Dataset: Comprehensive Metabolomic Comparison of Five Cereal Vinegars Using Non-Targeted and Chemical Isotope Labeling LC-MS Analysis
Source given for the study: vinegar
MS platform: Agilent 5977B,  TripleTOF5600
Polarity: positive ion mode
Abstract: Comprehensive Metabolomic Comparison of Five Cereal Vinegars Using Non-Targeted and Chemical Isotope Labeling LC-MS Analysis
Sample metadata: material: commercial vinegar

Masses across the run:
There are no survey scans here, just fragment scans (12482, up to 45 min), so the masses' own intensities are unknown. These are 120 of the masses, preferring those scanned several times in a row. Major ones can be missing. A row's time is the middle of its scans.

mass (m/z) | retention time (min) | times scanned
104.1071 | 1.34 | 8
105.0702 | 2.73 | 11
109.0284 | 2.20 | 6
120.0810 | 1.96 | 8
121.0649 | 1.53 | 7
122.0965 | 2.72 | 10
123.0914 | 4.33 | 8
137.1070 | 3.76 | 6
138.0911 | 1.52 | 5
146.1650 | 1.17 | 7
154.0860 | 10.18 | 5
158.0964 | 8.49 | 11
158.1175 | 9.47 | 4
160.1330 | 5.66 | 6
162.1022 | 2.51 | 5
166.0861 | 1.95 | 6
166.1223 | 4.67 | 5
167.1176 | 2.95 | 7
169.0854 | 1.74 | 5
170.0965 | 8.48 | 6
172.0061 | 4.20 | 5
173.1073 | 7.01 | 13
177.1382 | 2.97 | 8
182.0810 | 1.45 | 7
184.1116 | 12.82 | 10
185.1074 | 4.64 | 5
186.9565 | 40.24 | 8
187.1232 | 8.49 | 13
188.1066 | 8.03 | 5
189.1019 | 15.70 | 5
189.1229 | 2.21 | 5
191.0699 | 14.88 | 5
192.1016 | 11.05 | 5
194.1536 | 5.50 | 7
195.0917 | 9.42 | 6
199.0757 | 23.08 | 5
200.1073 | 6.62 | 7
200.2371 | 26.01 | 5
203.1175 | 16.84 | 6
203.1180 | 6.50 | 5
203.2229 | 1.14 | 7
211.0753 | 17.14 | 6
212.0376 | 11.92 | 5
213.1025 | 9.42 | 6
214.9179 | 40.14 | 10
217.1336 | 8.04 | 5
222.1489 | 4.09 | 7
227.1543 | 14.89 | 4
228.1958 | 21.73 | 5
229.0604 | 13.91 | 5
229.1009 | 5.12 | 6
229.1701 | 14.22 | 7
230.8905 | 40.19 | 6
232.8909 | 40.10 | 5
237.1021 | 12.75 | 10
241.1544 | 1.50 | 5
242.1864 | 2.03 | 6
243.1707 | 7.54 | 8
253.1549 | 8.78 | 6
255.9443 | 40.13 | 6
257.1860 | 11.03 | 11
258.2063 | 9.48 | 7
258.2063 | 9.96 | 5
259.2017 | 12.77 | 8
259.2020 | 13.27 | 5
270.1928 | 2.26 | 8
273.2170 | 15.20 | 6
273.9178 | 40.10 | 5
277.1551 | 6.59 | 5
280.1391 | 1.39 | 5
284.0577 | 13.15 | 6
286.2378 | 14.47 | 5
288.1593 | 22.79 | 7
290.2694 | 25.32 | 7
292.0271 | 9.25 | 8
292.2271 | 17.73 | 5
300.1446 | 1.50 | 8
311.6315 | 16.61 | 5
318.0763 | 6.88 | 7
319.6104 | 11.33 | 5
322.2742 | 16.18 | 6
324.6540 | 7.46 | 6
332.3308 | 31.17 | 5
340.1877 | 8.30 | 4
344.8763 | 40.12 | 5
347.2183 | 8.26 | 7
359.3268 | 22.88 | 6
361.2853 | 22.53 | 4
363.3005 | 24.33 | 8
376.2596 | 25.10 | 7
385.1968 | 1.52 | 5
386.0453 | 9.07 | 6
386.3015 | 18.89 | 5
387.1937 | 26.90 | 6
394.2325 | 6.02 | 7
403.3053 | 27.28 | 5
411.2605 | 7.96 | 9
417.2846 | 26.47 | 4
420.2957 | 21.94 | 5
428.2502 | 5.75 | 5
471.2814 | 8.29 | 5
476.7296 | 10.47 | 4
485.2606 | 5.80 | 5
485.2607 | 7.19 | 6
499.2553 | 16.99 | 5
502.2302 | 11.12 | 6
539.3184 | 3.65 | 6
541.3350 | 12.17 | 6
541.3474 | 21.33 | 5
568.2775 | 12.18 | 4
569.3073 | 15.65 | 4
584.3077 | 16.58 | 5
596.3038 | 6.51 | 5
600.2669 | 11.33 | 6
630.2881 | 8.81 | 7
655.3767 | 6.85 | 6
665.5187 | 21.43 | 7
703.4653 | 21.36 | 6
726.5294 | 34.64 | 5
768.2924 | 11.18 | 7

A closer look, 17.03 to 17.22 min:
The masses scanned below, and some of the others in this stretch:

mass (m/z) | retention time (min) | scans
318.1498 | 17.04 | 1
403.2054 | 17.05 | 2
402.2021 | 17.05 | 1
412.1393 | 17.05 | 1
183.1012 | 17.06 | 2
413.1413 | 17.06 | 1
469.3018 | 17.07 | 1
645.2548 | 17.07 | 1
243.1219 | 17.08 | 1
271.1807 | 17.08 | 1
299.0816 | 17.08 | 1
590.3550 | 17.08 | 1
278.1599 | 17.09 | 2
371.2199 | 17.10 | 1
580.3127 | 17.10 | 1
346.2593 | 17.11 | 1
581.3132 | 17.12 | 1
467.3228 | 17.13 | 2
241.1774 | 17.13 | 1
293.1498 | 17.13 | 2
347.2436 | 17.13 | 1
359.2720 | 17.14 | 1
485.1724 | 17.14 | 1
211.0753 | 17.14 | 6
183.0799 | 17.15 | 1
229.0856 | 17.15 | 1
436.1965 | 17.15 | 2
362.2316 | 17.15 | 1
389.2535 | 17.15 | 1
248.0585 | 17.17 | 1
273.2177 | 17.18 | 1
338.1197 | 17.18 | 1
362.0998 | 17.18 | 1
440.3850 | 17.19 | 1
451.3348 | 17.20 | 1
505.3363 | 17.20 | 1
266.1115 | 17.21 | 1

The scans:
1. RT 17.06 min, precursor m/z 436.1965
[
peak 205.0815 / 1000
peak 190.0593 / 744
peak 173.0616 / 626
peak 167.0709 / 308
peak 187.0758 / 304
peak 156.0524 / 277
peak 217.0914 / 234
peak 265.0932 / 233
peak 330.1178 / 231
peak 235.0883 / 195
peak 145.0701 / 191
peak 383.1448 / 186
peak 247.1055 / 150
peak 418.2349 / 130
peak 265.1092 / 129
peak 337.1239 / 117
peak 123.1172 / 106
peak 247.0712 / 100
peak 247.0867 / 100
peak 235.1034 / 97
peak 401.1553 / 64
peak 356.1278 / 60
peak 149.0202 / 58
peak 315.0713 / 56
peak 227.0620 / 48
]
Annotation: Best ion formula, uncertain: C22H30NO8+.

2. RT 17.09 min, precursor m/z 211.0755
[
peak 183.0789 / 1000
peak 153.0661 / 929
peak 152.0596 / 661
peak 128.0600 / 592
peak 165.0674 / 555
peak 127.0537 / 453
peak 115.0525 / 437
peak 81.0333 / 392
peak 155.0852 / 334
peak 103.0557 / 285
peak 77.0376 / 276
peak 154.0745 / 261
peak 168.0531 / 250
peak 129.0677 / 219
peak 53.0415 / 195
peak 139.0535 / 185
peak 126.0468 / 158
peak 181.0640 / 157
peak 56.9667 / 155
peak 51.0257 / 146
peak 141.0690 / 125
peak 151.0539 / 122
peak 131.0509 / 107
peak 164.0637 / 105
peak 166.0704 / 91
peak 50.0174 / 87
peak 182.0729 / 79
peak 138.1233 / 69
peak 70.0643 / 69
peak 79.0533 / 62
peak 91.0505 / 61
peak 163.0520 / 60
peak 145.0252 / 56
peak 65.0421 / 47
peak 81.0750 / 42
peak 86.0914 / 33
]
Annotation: Ion formula C14H11O2+; adduct and structure open. A better scan would help confirm this.

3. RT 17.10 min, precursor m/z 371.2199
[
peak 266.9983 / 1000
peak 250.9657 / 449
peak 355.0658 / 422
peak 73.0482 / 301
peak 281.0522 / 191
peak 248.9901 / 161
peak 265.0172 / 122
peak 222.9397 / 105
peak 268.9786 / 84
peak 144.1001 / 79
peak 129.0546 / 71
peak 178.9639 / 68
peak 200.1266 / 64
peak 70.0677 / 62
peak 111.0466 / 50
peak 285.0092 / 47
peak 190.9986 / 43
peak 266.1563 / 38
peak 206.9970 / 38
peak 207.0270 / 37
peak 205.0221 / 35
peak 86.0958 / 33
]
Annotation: Reads as siloxane background ion. Estimated probability 0.95.

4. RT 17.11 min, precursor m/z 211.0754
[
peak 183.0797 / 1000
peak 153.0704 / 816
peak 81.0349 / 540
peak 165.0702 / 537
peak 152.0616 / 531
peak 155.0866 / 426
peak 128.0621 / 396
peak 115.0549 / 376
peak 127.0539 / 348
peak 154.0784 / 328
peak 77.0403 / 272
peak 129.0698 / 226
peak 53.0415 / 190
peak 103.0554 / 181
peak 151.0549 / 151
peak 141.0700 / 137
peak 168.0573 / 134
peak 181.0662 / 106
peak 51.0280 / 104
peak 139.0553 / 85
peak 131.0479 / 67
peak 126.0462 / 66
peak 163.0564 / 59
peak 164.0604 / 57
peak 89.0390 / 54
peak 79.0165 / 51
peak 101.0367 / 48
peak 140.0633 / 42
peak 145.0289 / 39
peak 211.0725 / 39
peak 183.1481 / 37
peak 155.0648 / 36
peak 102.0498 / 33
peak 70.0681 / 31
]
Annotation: Ion formula C14H11O2+; adduct and structure open. Estimated probability 1.00.
Peak assignments:
183.0797 = C13H11O+ loss of CO
181.0662 = C13H9O+ loss of CH2O
168.0573 = C12H8O+•
165.0702 = C13H9+ loss of CH2O2
155.0866 = C12H11+ loss of C2O2
154.0784 = C12H10+•
153.0704 = C12H9+ loss of C2H2O2
152.0616 = C12H8+•
151.0549 = C12H7+ loss of C2H4O2
141.0700 = C11H9+ loss of C3H2O2
139.0553 = C11H7+ loss of C3H4O2
129.0698 = C10H9+ loss of C4H2O2
128.0621 = C10H8+•
127.0539 = C10H7+ loss of C4H4O2
115.0549 = C9H7+ loss of C5H4O2
103.0554 = C8H7+ loss of C6H4O2
89.0390 = C7H5+ loss of C7H6O2
81.0349 = C5H5O+ loss of C9H6O

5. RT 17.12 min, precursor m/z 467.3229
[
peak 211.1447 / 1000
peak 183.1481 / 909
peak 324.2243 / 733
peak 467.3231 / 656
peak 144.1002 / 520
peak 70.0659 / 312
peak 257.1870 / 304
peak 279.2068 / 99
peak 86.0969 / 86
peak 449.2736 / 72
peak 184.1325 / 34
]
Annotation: C24H43N4O5+; most likely C24H42N4O5 as [M+H]+. No structure assigned. Estimated probability 0.93.
Peak assignments:
467.3231 = C24H43N4O5+ precursor
279.2068 = C16H27N2O2+ loss of C8H16N2O3
257.1870 = C13H25N2O3+
211.1447 = C11H19N2O2+
86.0969 = C5H12N+
70.0659 = C4H8N+

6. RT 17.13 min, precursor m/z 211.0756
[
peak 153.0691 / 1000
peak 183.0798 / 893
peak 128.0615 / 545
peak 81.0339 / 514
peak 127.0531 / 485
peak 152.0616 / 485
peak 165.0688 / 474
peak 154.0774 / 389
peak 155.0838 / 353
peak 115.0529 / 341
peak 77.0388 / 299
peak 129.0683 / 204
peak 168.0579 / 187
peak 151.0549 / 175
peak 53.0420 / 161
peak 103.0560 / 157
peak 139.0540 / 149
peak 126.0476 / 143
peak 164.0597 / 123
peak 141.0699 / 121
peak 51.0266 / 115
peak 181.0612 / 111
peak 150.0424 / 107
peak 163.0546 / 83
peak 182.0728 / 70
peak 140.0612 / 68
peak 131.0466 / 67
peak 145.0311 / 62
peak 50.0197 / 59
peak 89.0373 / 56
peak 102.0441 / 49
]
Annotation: Ion formula C14H11O2+; adduct and structure open. Estimated probability 1.00.
Peak assignments:
183.0798 = C13H11O+ loss of CO
168.0579 = C12H8O+•
163.0546 = C13H7+ loss of CH4O2
154.0774 = C12H10+•
152.0616 = C12H8+•
151.0549 = C12H7+ loss of C2H4O2
141.0699 = C11H9+ loss of C3H2O2
139.0540 = C11H7+ loss of C3H4O2
128.0615 = C10H8+•
126.0476 = C10H6+•
81.0339 = C5H5O+ loss of C9H6O
77.0388 = C6H5+ loss of C8H6O2

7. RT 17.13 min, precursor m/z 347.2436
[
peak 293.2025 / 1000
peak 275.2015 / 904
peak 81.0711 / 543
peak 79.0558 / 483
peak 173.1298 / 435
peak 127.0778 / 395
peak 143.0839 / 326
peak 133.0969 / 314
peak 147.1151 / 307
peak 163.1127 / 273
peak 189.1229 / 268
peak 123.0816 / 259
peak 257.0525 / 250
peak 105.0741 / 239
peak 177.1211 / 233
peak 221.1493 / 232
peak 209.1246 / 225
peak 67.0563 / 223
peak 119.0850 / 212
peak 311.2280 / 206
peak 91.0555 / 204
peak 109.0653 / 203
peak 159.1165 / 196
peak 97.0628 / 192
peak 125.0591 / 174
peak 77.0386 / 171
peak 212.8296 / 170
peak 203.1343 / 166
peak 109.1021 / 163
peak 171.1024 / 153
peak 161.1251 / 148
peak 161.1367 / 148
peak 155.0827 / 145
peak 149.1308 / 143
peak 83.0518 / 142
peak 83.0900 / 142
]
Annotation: Low-mass fragments fit 163.1127 C11H15O+, 133.0969 C5H13N2O2+, 123.0816 C8H11O+, 109.1021 C8H13+, 91.0555 C7H7+, 81.0711 C6H9+, 77.0386 C6H5+. Often a marker: 91.0555 (benzyl or tropylium); isomers are possible.

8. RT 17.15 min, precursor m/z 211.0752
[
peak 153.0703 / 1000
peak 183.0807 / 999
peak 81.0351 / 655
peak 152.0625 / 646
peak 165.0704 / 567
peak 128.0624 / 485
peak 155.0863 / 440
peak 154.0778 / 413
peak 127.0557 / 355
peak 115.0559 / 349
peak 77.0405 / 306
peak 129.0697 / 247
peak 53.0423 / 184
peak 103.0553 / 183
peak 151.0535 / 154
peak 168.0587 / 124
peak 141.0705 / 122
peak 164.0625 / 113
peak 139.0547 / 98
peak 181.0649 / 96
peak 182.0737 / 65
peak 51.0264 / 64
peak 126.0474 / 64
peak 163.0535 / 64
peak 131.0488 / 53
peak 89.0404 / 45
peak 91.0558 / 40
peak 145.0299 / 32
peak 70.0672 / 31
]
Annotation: Ion formula C14H11O2+; adduct and structure open. Estimated probability 1.00.
Peak assignments:
183.0807 = C13H11O+ loss of CO
181.0649 = C13H9O+ loss of CH2O
165.0704 = C13H9+ loss of CH2O2
164.0625 = C13H8+•
155.0863 = C12H11+ loss of C2O2
154.0778 = C12H10+•
153.0703 = C12H9+ loss of C2H2O2
152.0625 = C12H8+•
151.0535 = C12H7+ loss of C2H4O2
141.0705 = C11H9+ loss of C3H2O2
139.0547 = C11H7+ loss of C3H4O2
131.0488 = C9H7O+ loss of C5H4O
129.0697 = C10H9+ loss of C4H2O2
128.0624 = C10H8+•
127.0557 = C10H7+ loss of C4H4O2
103.0553 = C8H7+ loss of C6H4O2

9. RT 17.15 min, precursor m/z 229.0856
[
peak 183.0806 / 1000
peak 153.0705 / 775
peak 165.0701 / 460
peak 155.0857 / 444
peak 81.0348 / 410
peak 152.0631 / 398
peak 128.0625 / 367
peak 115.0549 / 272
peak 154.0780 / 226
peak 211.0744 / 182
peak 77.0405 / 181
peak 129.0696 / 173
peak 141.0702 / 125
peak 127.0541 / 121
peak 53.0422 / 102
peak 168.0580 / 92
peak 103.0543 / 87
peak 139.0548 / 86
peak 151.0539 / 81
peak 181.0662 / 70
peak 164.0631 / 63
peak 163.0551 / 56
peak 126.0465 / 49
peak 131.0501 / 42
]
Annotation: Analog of O-desmethyl-naproxen (CC(C(=O)O)c1ccc2cc(O)ccc2c1); mass difference +12.0000, +C. Likely C14H12O3, observed as [M+H]+. The formula is firmer than the structure.
Peak assignments:
183.0806 = C13H11O+ loss of CH2O2
165.0701 = C13H9+ loss of CH2O2 + H2O
163.0551 = C13H7+
155.0857 = C12H11+ loss of C2H2O3
154.0780 = C12H10+•
153.0705 = C12H9+ loss of C2H4O3
152.0631 = C12H8+•
151.0539 = C12H7+ loss of C2H6O3
141.0702 = C11H9+ loss of C3H4O3
139.0548 = C11H7+ loss of C3H6O3
129.0696 = C10H9+ loss of C4H4O3
128.0625 = C10H8+•
127.0541 = C10H7+ loss of C4H6O3
115.0549 = C9H7+ loss of C5H6O3
103.0543 = C8H7+ loss of C6H6O3

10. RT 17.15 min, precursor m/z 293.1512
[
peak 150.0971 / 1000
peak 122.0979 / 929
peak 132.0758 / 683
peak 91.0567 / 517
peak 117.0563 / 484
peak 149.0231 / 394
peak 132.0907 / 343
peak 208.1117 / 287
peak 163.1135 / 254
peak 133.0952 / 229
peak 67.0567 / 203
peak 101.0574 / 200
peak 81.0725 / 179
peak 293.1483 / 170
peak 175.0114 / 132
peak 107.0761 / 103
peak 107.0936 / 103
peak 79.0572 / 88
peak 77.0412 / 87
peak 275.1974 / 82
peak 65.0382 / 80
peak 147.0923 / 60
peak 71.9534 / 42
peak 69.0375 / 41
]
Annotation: Best ion formula, uncertain: C15H26KO3+. Another ion of the same compound would help confirm this. Much of the strong signal is not assigned to this ion.

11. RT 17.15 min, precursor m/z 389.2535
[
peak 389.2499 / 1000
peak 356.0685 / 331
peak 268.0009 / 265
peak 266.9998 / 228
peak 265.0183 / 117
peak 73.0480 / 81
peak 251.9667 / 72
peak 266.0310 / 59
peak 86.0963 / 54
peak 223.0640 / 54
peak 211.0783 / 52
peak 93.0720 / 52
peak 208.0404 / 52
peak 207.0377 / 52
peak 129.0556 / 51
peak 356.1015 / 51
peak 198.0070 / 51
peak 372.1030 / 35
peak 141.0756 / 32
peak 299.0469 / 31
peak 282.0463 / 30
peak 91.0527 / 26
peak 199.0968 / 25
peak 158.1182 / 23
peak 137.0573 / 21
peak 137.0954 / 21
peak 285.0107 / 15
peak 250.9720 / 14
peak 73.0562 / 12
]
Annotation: Low-mass fragments fit 129.0556 C6H9O3+, 86.0963 C5H12N+. Often a marker: 86.0963 (leucine or isoleucine immonium); isomers are possible.

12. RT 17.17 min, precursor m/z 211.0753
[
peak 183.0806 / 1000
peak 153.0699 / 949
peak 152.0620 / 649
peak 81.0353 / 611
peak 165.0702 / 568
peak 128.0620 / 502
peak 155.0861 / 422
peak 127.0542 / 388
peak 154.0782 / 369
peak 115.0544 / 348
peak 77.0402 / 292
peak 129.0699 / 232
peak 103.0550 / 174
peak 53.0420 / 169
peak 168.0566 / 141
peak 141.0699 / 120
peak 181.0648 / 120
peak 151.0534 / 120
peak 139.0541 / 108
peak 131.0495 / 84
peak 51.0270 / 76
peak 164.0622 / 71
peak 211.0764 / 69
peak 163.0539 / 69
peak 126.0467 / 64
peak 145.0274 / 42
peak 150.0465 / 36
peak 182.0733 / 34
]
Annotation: Appears at about the same time as scan 9, and together they fit one molecule, C14H12O3, as [M+H]+ there and [M+H-H2O]+ here. The ion is then C14H11O2+.
Peak assignments:
211.0764 = C14H11O2+ precursor
183.0806 = C13H11O+ loss of CO
181.0648 = C13H9O+ loss of CH2O
168.0566 = C12H8O+•
165.0702 = C13H9+ loss of CH2O2
163.0539 = C13H7+ loss of CH4O2
155.0861 = C12H11+ loss of C2O2
154.0782 = C12H10+•
153.0699 = C12H9+ loss of C2H2O2
152.0620 = C12H8+•
141.0699 = C11H9+ loss of C3H2O2
139.0541 = C11H7+ loss of C3H4O2
131.0495 = C9H7O+ loss of C5H4O
129.0699 = C10H9+ loss of C4H2O2
128.0620 = C10H8+•
127.0542 = C10H7+ loss of C4H4O2
115.0544 = C9H7+ loss of C5H4O2
103.0550 = C8H7+ loss of C6H4O2

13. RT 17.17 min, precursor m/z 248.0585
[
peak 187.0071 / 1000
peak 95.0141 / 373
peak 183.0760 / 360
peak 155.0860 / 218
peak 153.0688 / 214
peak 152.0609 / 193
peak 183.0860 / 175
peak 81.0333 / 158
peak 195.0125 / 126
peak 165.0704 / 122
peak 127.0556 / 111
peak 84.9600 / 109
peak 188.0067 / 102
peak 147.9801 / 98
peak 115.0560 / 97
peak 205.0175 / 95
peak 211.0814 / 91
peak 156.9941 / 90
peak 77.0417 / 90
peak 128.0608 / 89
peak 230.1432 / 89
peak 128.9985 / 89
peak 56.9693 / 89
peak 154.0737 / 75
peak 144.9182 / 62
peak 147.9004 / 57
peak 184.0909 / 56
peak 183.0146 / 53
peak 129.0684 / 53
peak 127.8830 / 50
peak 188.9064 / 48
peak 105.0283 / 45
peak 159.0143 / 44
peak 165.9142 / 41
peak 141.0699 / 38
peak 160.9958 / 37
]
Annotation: Low-mass fragments fit 127.0556 C10H7+, 95.0141 C5H3O2+.

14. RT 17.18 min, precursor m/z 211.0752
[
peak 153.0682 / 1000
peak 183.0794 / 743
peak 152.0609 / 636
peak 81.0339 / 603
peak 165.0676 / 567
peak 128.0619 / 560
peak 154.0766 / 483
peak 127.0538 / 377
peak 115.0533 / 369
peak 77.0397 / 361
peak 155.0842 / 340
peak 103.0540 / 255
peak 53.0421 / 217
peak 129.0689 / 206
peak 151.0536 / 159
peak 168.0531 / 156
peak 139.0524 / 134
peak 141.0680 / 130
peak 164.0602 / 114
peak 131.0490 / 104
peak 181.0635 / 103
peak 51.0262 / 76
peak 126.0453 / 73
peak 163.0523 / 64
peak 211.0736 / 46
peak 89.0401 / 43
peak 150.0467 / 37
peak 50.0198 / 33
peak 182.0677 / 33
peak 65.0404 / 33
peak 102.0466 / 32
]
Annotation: Appears at about the same time as scan 9, and together they fit one molecule, C14H12O3, as [M+H]+ there and [M+H-H2O]+ here. The ion is then C14H11O2+.

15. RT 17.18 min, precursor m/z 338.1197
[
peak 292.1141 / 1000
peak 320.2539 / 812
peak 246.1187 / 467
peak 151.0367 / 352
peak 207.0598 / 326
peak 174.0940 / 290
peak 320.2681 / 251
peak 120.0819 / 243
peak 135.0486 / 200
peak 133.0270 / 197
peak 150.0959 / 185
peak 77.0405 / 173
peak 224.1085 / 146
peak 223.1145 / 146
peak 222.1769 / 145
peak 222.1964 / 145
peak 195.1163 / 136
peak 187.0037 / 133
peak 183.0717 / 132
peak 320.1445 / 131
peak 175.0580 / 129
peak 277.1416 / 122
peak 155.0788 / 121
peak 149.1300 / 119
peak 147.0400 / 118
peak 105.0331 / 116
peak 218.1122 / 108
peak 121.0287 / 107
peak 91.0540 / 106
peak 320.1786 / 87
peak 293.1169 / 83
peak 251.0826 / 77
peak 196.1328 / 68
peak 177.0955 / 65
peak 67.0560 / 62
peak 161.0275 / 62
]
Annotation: Neutral losses: CH2O2 to 292.1141. Low-mass fragments fit 120.0819 C8H10N+, 91.0540 C7H7+. Often a marker: 120.0819 (phenylalanine immonium); isomers are possible.

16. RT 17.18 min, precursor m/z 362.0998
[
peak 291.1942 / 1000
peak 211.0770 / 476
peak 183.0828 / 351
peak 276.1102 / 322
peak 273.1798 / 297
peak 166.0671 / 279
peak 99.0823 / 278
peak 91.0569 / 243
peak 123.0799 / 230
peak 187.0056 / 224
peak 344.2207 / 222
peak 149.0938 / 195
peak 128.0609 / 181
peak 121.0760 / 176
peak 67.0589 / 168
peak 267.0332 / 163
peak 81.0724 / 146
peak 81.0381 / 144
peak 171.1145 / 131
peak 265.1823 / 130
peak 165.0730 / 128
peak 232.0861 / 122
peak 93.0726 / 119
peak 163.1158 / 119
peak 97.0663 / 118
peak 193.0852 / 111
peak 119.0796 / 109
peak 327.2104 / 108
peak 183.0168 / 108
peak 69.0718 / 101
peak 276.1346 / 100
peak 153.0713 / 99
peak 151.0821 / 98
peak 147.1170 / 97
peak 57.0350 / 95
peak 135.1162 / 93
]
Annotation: Best ion formula, uncertain: C19H17NNaO5+.

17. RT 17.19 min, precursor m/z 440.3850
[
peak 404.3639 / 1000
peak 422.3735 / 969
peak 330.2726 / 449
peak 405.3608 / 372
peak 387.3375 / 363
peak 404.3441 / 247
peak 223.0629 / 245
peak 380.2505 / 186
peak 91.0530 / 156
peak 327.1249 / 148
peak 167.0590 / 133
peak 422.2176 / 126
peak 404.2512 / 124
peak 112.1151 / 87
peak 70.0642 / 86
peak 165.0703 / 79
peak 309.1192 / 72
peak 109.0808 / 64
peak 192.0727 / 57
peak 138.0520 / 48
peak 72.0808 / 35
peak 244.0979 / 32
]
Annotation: Neutral losses: 2 H2O to 404.3639. Low-mass fragments fit 70.0642 C4H8N+.

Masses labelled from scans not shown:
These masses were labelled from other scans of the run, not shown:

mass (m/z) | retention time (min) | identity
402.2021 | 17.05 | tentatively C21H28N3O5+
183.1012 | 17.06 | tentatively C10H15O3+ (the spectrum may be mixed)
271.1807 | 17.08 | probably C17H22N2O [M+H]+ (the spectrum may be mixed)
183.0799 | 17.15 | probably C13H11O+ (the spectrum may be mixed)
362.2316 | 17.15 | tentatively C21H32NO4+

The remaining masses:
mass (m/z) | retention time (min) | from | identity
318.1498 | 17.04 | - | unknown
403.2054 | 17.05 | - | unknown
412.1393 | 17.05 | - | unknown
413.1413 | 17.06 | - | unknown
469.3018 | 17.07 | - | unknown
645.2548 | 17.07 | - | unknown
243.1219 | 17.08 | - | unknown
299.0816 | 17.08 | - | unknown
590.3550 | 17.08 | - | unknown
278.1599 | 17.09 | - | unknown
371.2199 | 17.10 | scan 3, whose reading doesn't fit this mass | unknown
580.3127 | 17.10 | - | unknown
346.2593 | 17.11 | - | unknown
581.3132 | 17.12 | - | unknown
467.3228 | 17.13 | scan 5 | probably C24H42N4O5 [M+H]+
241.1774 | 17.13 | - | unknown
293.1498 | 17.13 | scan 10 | tentatively C15H26KO3+ (the spectrum may be mixed)
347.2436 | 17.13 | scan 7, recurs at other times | unknown (perhaps background, or a peak's tail)
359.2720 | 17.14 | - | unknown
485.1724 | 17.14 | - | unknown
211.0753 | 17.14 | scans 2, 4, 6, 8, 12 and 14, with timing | probably [M+H-H2O]+ of the molecule that gives 229.0856 (C14H12O3)
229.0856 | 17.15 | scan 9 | probably C14H12O3 [M+H]+
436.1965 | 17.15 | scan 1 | tentatively C22H30NO8+
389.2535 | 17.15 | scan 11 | unknown
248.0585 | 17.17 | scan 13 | unknown
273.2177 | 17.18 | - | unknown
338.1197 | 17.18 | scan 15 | unknown
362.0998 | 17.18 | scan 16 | tentatively C19H17NNaO5+
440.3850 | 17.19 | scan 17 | unknown
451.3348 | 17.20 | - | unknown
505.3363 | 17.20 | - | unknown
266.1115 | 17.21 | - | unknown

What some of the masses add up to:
- At 17.15 min, 2 masses probably come from one molecule, C14H12O3: 229.0856 [M+H]+ and 211.0753 [M+H-H2O]+.